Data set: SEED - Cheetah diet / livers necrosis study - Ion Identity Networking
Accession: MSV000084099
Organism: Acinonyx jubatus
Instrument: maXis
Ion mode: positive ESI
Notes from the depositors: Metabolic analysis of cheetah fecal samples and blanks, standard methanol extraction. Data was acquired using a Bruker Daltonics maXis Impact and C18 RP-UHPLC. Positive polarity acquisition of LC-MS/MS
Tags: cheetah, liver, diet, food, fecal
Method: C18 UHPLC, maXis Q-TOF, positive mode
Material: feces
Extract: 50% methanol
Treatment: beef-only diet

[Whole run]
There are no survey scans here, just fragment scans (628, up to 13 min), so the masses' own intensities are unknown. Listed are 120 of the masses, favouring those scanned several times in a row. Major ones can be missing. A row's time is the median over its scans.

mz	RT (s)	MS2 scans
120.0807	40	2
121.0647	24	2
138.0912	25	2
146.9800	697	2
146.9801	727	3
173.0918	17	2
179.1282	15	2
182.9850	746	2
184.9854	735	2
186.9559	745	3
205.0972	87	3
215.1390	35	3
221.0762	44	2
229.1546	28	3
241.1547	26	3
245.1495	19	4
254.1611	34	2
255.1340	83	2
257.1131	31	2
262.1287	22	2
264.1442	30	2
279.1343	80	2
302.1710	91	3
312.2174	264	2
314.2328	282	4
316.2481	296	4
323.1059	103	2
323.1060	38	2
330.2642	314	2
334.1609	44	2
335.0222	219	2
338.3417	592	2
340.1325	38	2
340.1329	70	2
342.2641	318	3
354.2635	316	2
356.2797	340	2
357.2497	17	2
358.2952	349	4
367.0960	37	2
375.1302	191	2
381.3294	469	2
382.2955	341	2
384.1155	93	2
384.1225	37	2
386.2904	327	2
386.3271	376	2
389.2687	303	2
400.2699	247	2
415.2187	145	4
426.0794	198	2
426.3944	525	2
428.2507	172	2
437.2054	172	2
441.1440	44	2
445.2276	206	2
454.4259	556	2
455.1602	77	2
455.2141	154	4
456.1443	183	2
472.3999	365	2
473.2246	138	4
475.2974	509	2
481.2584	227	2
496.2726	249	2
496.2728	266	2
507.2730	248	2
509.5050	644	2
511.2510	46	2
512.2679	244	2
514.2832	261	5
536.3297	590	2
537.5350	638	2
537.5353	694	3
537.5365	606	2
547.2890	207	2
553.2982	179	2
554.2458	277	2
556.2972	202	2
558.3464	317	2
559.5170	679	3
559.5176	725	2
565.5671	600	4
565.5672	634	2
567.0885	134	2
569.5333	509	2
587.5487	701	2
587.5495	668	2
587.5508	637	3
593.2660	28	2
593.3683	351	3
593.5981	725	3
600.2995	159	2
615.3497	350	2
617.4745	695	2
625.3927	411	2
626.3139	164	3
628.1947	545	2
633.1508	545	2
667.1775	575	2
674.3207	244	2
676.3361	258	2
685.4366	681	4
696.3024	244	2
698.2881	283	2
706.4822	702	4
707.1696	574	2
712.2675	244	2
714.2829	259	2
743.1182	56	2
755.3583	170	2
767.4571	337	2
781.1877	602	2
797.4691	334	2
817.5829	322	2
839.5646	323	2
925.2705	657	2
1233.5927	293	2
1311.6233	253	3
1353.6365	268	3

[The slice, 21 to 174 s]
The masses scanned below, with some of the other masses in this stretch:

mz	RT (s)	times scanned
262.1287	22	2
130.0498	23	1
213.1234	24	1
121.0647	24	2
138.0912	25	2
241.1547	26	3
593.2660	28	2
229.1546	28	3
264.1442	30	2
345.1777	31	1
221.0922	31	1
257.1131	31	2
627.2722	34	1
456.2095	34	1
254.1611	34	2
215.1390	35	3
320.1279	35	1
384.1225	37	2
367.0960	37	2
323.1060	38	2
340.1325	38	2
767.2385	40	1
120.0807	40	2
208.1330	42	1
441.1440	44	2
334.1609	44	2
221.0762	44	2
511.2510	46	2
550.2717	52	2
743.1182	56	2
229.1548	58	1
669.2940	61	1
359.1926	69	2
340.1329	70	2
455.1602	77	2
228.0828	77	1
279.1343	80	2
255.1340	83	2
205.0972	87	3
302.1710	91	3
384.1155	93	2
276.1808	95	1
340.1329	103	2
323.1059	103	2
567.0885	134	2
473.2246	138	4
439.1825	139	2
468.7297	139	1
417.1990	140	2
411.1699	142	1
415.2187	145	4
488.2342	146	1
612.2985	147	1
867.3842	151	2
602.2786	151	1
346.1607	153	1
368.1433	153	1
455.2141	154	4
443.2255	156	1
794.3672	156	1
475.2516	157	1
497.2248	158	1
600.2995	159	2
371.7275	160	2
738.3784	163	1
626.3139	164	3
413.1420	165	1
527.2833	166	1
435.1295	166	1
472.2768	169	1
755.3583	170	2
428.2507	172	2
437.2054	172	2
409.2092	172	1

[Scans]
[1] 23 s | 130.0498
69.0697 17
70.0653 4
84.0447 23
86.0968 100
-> Best ion formula, uncertain: C5H8NO3+. Much of the strong signal is not assigned to this ion.

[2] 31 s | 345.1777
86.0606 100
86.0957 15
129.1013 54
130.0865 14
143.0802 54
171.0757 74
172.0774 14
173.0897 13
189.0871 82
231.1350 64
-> Fragments with one fitting formula: 130.0865 C6H12NO2+.

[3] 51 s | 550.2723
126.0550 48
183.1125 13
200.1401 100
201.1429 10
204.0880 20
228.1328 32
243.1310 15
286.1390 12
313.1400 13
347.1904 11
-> C22H40N5O11+; most likely C22H39N5O11 as [M+H]+. No structure assigned.
Chance of each structure for C22H39N5O11 [M+H]+:
CC(=O)NC1C(OC(C)C(NC(=O)C(CC(C)C)NC(=O)C(N)CC(N)=O)C(=O)O)OC(CO)C(O)C1O (in silico) (0.07)
CC(=O)NC1C(NC(=O)CC(N)C(=O)NC(CC(C)C)C(=O)NC(C(=O)O)C(C)O)OC(CO)C(O)C1O (in silico) (0.07)
CCC(C)C(NC(=O)C(N)CC(N)=O)C(=O)NC(C(=O)O)C(C)OC1OC(CO)C(O)C(O)C1NC(C)=O (in silico) (0.03)
other (0.83)
Peaks:
313.1400 C14H21N2O6+
286.1390 C12H20N3O5+
204.0880 C9H10N5O+
200.1401 C9H18N3O2+
183.1125 C9H15N2O2+
126.0550 C6H8NO2+

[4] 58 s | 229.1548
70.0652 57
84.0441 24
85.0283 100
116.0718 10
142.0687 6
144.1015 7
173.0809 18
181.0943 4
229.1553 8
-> Composition C11H21N2O3+; not identified further.
Peaks:
229.1553 precursor
144.1015 C7H14NO2+
85.0283 C4H5O2+
84.0441 C4H6NO+
70.0652 C4H8N+

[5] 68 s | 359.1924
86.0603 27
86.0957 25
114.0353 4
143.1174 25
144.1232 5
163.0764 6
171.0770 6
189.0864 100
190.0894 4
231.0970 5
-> C15H27N4O6+; most likely C15H26N4O6 as [M+H]+. No structure assigned. Likely class: Carboxylic acids and derivatives.
Chance of each structure for C15H26N4O6 [M+H]+:
CC(C)CC(NC(=O)CN)C(=O)N1CC(O)CC1C(=O)NCC(=O)O (in silico) (0.10)
CCC(C)C(NC(=O)CN)C(=O)N1CC(O)CC1C(=O)NCC(=O)O (in silico) (0.04)
other (0.86)
Peaks:
231.0970 C9H15N2O5+
189.0864 C7H13N2O4+
171.0770 C7H11N2O3+
143.1174 C7H15N2O+
86.0957 C5H12N+
86.0603 C4H8NO+

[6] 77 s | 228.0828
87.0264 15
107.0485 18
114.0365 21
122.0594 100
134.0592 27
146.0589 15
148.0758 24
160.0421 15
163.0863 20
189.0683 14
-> No confident match or formula.

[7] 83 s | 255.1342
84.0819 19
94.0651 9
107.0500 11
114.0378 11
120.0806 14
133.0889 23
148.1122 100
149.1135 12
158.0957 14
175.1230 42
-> C12H19N2O4+; most likely C12H18N2O4 as [M+H]+. No structure assigned.
Peaks:
175.1230 C11H15N2+
158.0957 C11H12N+
148.1122 C10H14N+
133.0889 C9H11N+•
120.0806 C8H10N+
107.0500 C7H7O+
94.0651 C6H8N+

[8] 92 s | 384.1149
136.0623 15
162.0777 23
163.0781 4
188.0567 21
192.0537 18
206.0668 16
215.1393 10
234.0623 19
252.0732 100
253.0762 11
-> S-N6-succinyladenosine, C14H17N5O8, [M+H]+, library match (level 2). SMILES O=C(O)CC(Nc1ncnc2c1ncn2C1OC(CO)C(O)C1O)C(=O)O Isomers are not excluded. Class: Nucleosides, nucleotides, and analogues / Purine nucleosides.
Peaks:
252.0732 C9H10N5O4+ from *n1cnc2c(NC(CC(=O)O)C(=O)O)ncnc21
234.0623 C9H8N5O3+
192.0537 C9H8N2O3+•
188.0567 C8H6N5O+
162.0777 C7H8N5+
136.0623 C5H6N5+ protonated adenine

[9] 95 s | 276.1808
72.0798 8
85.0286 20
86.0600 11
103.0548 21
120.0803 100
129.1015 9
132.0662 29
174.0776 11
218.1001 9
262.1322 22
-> Ranked ion formulas (unconfirmed): C13H26NO5+ 0.20. Fragments with one fitting formula: 174.0776 C8H8N5+, 86.0600 C4H8NO+, 85.0286 C4H5O2+.

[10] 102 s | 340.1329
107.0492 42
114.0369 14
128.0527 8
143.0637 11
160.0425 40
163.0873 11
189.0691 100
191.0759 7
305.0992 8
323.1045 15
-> Tentatively CC1(C)SC(CNC(=O)C(N)c2ccc(O)cc2)NC1C(=O)O (C15H21N3O4S, [M+H]+). Likely class: Carboxylic acids and derivatives.
Chance of each structure for C15H21N3O4S [M+H]+:
CC1(C)SC(CNC(=O)C(N)c2ccc(O)cc2)NC1C(=O)O (0.62)
other (0.38)
Peaks:
189.0691 C7H13N2O2S+
163.0873 C9H11N2O+
160.0425 C6H10NO2S+
143.0637 C6H11N2S+
128.0527 C6H10NS+
114.0369 C5H8NS+
107.0492 C7H7O+

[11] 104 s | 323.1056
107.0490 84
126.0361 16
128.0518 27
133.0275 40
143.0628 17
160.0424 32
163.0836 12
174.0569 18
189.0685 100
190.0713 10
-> Elutes with scan 10, and together they fit one molecule, C15H21N3O4S, as [M+H]+ there and [M+H-NH3]+ here. So this ion is probably C15H19N2O4S+.
Peaks:
189.0685 C7H13N2O2S+
160.0424 C6H10NO2S+
143.0628 C6H11N2S+
133.0275 C8H5O2+
107.0490 C7H7O+

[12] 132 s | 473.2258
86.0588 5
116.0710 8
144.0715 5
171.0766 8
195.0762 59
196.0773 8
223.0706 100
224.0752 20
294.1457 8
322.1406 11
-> Fragments with one fitting formula: 171.0766 C7H11N2O3+, 116.0710 C5H10NO2+.

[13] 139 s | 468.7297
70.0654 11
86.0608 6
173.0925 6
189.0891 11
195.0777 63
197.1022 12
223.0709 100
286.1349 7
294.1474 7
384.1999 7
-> Fragments with one fitting formula: 173.0925 C7H13N2O3+, 70.0654 C4H8N+.

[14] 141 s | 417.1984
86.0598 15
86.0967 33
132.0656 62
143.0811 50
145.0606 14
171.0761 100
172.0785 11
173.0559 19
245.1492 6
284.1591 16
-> C17H29N4O8+; most likely C17H28N4O8 as [M+H]+. No structure assigned.
Chance of each structure for C17H28N4O8 [M+H]+:
CC(C)CC(NC(=O)CNC(=O)C(N)CC(=O)O)C(=O)N1CC(O)CC1C(=O)O (in silico) (0.07)
CCC(C)C(NC(=O)C(CC(=O)O)NC(=O)CN)C(=O)N1CC(O)CC1C(=O)O (in silico) (0.04)
other (0.89)
Peaks:
245.1492 C11H21N2O4+
173.0559 C6H9N2O4+
171.0761 C7H11N2O3+
145.0606 C5H9N2O3+
143.0811 C6H11N2O2+
132.0656 C5H10NO3+
86.0967 C5H12N+
86.0598 C4H8NO+

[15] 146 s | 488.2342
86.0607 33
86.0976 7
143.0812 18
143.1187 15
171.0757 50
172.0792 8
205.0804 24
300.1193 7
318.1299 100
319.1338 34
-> Tentatively CC(C)CC(NC(=O)CN)C(=O)N1CC(O)CC1C(=O)NCC(=O)NC(CCC(=O)O)C(=O)O or a related isomer (C20H33N5O9, [M+H]+).
Chance of each structure for C20H33N5O9 [M+H]+:
CC(C)CC(NC(=O)CN)C(=O)N1CC(O)CC1C(=O)NCC(=O)NC(CCC(=O)O)C(=O)O (0.23)
CCC(C)C(NC(=O)CN)C(=O)N1CC(O)CC1C(=O)NCC(=O)NC(CCC(=O)O)C(=O)O (in silico) (0.04)
other (0.73)
Peaks:
318.1299 C12H20N3O7+
300.1193 C12H18N3O6+
171.0757 C7H11N2O3+
143.1187 C7H15N2O+
143.0812 C6H11N2O2+
86.0607 C4H8NO+

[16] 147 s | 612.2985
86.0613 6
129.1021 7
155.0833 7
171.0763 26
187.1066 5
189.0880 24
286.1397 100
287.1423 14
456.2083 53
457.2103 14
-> Fragments with one fitting formula: 171.0763 C7H11N2O3+, 129.1021 C6H13N2O+.

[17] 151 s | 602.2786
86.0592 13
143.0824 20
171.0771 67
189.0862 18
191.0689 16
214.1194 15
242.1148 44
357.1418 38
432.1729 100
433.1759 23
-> C24H40N7O11+; most likely C24H39N7O11 as [M+H]+. No structure assigned.
Peaks:
432.1729 C16H26N5O9+
357.1418 C16H23NO8+•
242.1148 C11H12N7+
214.1194 C9H16N3O3+
191.0689 C9H9N3O2+•
189.0862 C7H13N2O4+
171.0771 C7H11N2O3+
143.0824 C6H11N2O2+
86.0592 C4H8NO+

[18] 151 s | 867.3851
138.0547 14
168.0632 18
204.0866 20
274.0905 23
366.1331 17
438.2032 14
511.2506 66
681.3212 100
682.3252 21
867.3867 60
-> Fragments with one fitting formula: 138.0547 C7H8NO2+.

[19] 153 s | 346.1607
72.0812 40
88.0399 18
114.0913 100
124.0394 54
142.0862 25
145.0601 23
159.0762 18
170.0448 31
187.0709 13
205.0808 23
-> C14H24N3O7+; most likely C14H23N3O7 as [M+H]+. No structure assigned. Likely class: Polypeptides.
Chance of each structure for C14H23N3O7 [M+H]+:
CC(=O)NC(C(=O)NC(CC(=O)O)C(=O)NC(C)C(=O)O)C(C)C (in silico) (0.22)
CC(=O)NC(C(=O)NC(C)C(=O)NC(CC(=O)O)C(=O)O)C(C)C (0.03)
other (0.75)
Peaks:
187.0709 C7H11N2O4+
170.0448 C7H8NO4+
159.0762 C6H11N2O3+
145.0601 C5H9N2O3+
142.0862 C7H12NO2+
124.0394 C6H6NO2+
114.0913 C6H12NO+
88.0399 C3H6NO2+
72.0812 C4H10N+

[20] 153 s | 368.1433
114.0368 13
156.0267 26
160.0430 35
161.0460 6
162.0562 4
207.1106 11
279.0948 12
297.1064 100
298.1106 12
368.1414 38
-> Comes out with scan 19, and the two masses fit one molecule, C14H23N3O7, as [M+H]+ there and [M+Na]+ here. The ion is then C14H23N3NaO7+.
Peaks:
368.1414 precursor
297.1064 C11H18N2NaO6+
279.0948 C11H16N2NaO5+
207.1106 C9H16N2NaO2+
156.0267 C4H7NNaO4+

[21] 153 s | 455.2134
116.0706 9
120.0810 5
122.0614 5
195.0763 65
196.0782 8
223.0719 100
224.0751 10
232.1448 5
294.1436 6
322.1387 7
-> Fragments with one fitting formula: 120.0810 C8H10N+, 116.0706 C5H10NO2+.

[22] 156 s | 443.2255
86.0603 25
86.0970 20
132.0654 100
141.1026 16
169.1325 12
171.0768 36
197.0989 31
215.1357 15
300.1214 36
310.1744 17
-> Fragments with one fitting formula: 171.0768 C7H11N2O3+, 141.1026 C7H13N2O+, 132.0654 C5H10NO3+, 86.0603 C4H8NO+.

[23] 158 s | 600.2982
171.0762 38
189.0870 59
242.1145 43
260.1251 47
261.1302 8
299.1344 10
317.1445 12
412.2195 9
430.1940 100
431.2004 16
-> C25H42N7O10+; most likely C25H41N7O10 as [M+H]+. No structure assigned.
Peaks:
431.2004 C17H29N5O8+•
430.1940 C17H28N5O8+
412.2195 C18H30N5O6+
317.1445 C11H25O10+
260.1251 C11H14N7O+
242.1145 C11H12N7+
189.0870 C7H13N2O4+
171.0762 C7H11N2O3+

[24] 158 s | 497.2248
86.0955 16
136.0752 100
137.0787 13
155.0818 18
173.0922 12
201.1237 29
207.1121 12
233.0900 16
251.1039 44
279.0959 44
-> C22H33N4O9+; most likely C22H32N4O9 as [M+H]+. No structure assigned. Likely class: Polypeptides.
Peaks:
207.1121 C11H15N2O2+
201.1237 C9H17N2O3+
173.0922 C7H13N2O3+
155.0818 C7H11N2O2+
136.0752 C8H10NO+
86.0955 C5H12N+

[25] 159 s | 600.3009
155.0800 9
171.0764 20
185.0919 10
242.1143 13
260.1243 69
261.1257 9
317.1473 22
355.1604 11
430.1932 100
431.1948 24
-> C25H42N7O10+; most likely C25H41N7O10 as [M+H]+. No structure assigned.
Peaks:
430.1932 C17H28N5O8+
260.1243 C10H18N3O5+
185.0919 C8H13N2O3+
171.0764 C7H11N2O3+

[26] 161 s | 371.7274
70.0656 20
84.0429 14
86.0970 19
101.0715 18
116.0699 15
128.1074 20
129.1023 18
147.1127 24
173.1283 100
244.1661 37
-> Fragments with one fitting formula: 147.1127 C6H15N2O2+, 129.1023 C6H13N2O+, 128.1074 C7H14NO+, 70.0656 C4H8N+. Commonly read as 70.0656 (proline immonium), though other structures fit.

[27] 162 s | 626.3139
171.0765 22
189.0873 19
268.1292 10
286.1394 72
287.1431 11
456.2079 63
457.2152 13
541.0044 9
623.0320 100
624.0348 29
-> Best ion formula, uncertain: C27H44N7O10+.
Peaks:
456.2079 C19H30N5O8+
286.1394 C12H20N3O5+
268.1292 C12H18N3O4+
171.0765 C7H11N2O3+

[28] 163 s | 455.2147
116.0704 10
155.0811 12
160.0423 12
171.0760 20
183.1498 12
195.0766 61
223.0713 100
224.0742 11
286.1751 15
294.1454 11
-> Fragments with one fitting formula: 171.0760 C7H11N2O3+, 155.0811 C7H11N2O2+, 116.0704 C5H10NO2+.

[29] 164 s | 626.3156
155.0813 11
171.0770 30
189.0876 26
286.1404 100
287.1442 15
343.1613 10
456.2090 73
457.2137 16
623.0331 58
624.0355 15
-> Best ion formula, uncertain: C27H44N7O10+.
Peaks:
456.2090 C19H30N5O8+
343.1613 C14H23N4O6+
171.0770 C7H11N2O3+
155.0813 C7H11N2O2+

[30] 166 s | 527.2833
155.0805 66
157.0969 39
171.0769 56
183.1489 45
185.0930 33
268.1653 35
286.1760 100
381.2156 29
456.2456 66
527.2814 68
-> Fragments with one fitting formula: 171.0769 C7H11N2O3+, 157.0969 C7H13N2O2+.

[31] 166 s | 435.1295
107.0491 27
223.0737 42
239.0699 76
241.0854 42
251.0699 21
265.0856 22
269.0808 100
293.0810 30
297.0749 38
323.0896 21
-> C21H23O10+; most likely C21H22O10 as [M+H]+. No structure assigned.
Chance of each structure for C21H22O10 [M+H]+:
O=C1c2ccc(O)c(C3OC(CO)C(O)C(O)C3O)c2OC1(O)Cc1ccc(O)cc1 (0.24)
other (0.76)
Peaks:
297.0749 C17H13O5+
293.0810 C18H13O4+
269.0808 C16H13O4+
265.0856 C17H13O3+
251.0699 C16H11O3+
241.0854 C15H13O3+
239.0699 C15H11O3+
107.0491 C7H7O+

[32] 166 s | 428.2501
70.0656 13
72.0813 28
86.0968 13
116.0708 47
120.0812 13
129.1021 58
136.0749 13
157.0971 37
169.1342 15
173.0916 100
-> C19H34N5O6+; most likely C19H33N5O6 as [M+H]+. No structure assigned.
Chance of each structure for C19H33N5O6 [M+H]+:
CC(C)C(NC(=O)CN)C(=O)NC(C(=O)NCC(=O)N1CCCC1C(=O)O)C(C)C (in silico) (0.10)
other (0.90)
Peaks:
173.0916 C7H13N2O3+
169.1342 C9H17N2O+
157.0971 C7H13N2O2+
136.0749 C8H10NO+
129.1021 C6H13N2O+
120.0812 C8H10N+
116.0708 C5H10NO2+
86.0968 C5H12N+
72.0813 C4H10N+
70.0656 C4H8N+

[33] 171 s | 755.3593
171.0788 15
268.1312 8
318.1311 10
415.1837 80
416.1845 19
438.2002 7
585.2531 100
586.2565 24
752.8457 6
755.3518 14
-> Best ion formula, uncertain: C32H51N8O13+.
Peaks:
755.3518 precursor
415.1837 C18H23N8O4+
318.1311 C13H16N7O3+
268.1312 C13H14N7+
171.0788 C10H9N3+•

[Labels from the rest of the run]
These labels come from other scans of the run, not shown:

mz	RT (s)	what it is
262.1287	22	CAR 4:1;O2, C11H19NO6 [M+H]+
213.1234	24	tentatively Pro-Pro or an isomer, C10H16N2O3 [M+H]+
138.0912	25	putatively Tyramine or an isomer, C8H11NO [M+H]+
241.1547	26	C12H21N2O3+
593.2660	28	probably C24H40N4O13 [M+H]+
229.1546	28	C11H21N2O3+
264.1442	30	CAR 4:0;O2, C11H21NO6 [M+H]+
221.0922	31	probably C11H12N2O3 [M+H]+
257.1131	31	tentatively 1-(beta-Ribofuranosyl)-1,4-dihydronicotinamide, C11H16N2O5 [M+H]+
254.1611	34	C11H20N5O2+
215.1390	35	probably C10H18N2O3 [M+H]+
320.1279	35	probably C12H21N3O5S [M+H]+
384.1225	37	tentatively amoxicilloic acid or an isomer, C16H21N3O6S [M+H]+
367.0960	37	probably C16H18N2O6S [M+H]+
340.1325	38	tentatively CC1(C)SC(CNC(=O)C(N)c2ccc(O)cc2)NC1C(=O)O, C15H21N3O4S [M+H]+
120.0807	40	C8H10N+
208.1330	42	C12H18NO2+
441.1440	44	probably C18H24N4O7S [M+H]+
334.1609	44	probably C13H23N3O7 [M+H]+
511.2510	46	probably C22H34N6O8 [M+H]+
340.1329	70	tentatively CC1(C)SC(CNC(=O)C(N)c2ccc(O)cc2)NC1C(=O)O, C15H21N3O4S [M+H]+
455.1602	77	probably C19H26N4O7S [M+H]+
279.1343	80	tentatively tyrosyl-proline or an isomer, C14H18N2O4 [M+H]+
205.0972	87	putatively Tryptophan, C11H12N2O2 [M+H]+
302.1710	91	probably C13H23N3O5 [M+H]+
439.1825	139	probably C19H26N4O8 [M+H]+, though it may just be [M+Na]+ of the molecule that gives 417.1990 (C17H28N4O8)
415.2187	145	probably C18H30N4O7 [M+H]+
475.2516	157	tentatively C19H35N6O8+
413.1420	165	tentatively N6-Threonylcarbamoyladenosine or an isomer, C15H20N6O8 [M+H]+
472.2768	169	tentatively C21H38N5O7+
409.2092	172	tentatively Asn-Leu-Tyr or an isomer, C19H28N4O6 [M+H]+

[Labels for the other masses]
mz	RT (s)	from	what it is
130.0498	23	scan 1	tentatively C5H8NO3+ (the spectrum may be mixed)
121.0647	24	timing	probably [M+H-NH3]+ of the molecule that gives 138.0912 (putatively Tyramine or an isomer)
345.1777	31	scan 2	unknown
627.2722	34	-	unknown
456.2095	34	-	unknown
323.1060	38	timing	probably [M+H-NH3]+ of the molecule that gives 340.1325 (tentatively CC1(C)SC(CNC(=O)C(N)c2ccc(O)cc2)NC1C(=O)O)
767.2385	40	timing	probably [2M+H]+ of the molecule that gives 384.1225 (tentatively amoxicilloic acid or an isomer)
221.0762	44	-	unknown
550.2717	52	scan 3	probably C22H39N5O11 [M+H]+
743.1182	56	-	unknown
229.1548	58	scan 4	C11H21N2O3+
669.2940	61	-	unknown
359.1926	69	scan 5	probably C15H26N4O6 [M+H]+
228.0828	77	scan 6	unknown
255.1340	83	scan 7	probably C12H18N2O4 [M+H]+
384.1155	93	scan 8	putatively S-N6-succinyladenosine, C14H17N5O8 [M+H]+
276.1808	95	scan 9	unknown
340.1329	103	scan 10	tentatively CC1(C)SC(CNC(=O)C(N)c2ccc(O)cc2)NC1C(=O)O, C15H21N3O4S [M+H]+
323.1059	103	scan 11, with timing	probably [M+H-NH3]+ of the molecule that gives 340.1329 (tentatively CC1(C)SC(CNC(=O)C(N)c2ccc(O)cc2)NC1C(=O)O)
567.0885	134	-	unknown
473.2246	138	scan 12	unknown
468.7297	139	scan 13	unknown
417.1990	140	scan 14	probably C17H28N4O8 [M+H]+
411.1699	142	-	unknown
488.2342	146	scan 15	tentatively CC(C)CC(NC(=O)CN)C(=O)N1CC(O)CC1C(=O)NCC(=O)NC(CCC(=O)O)C(=O)O or an isomer, C20H33N5O9 [M+H]+
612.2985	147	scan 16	unknown
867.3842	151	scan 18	unknown
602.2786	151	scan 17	probably C24H39N7O11 [M+H]+
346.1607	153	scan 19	probably C14H23N3O7 [M+H]+
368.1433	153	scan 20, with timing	probably [M+Na]+ of the molecule that gives 346.1607 (C14H23N3O7)
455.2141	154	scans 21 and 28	unknown
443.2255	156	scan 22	unknown
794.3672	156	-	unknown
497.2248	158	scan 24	probably C22H32N4O9 [M+H]+
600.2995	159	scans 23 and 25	probably C25H41N7O10 [M+H]+
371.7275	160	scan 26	unknown
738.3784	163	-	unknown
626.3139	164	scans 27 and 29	tentatively C27H44N7O10+
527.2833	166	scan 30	unknown
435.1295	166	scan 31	probably C21H22O10 [M+H]+
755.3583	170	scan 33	tentatively C32H51N8O13+
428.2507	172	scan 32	probably C19H33N5O6 [M+H]+
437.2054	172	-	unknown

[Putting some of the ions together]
- At 25 s, 2 masses probably come from one molecule, putatively Tyramine or an isomer (C8H11NO): 138.0912 [M+H]+ and 121.0647 [M+H-NH3]+.
- At 37 s, 2 masses probably come from one molecule, tentatively amoxicilloic acid or an isomer (C16H21N3O6S): 384.1225 [M+H]+ and 767.2385 [2M+H]+.
- At 38 s, 2 masses probably come from one molecule, tentatively CC1(C)SC(CNC(=O)C(N)c2ccc(O)cc2)NC1C(=O)O (C15H21N3O4S): 340.1325 [M+H]+ and 323.1060 [M+H-NH3]+.
- At 103 s, 2 masses probably come from one molecule, tentatively CC1(C)SC(CNC(=O)C(N)c2ccc(O)cc2)NC1C(=O)O (C15H21N3O4S): 340.1329 [M+H]+ and 323.1059 [M+H-NH3]+.
- At 153 s, 2 masses probably come from one molecule, C14H23N3O7: 346.1607 [M+H]+ and 368.1433 [M+Na]+.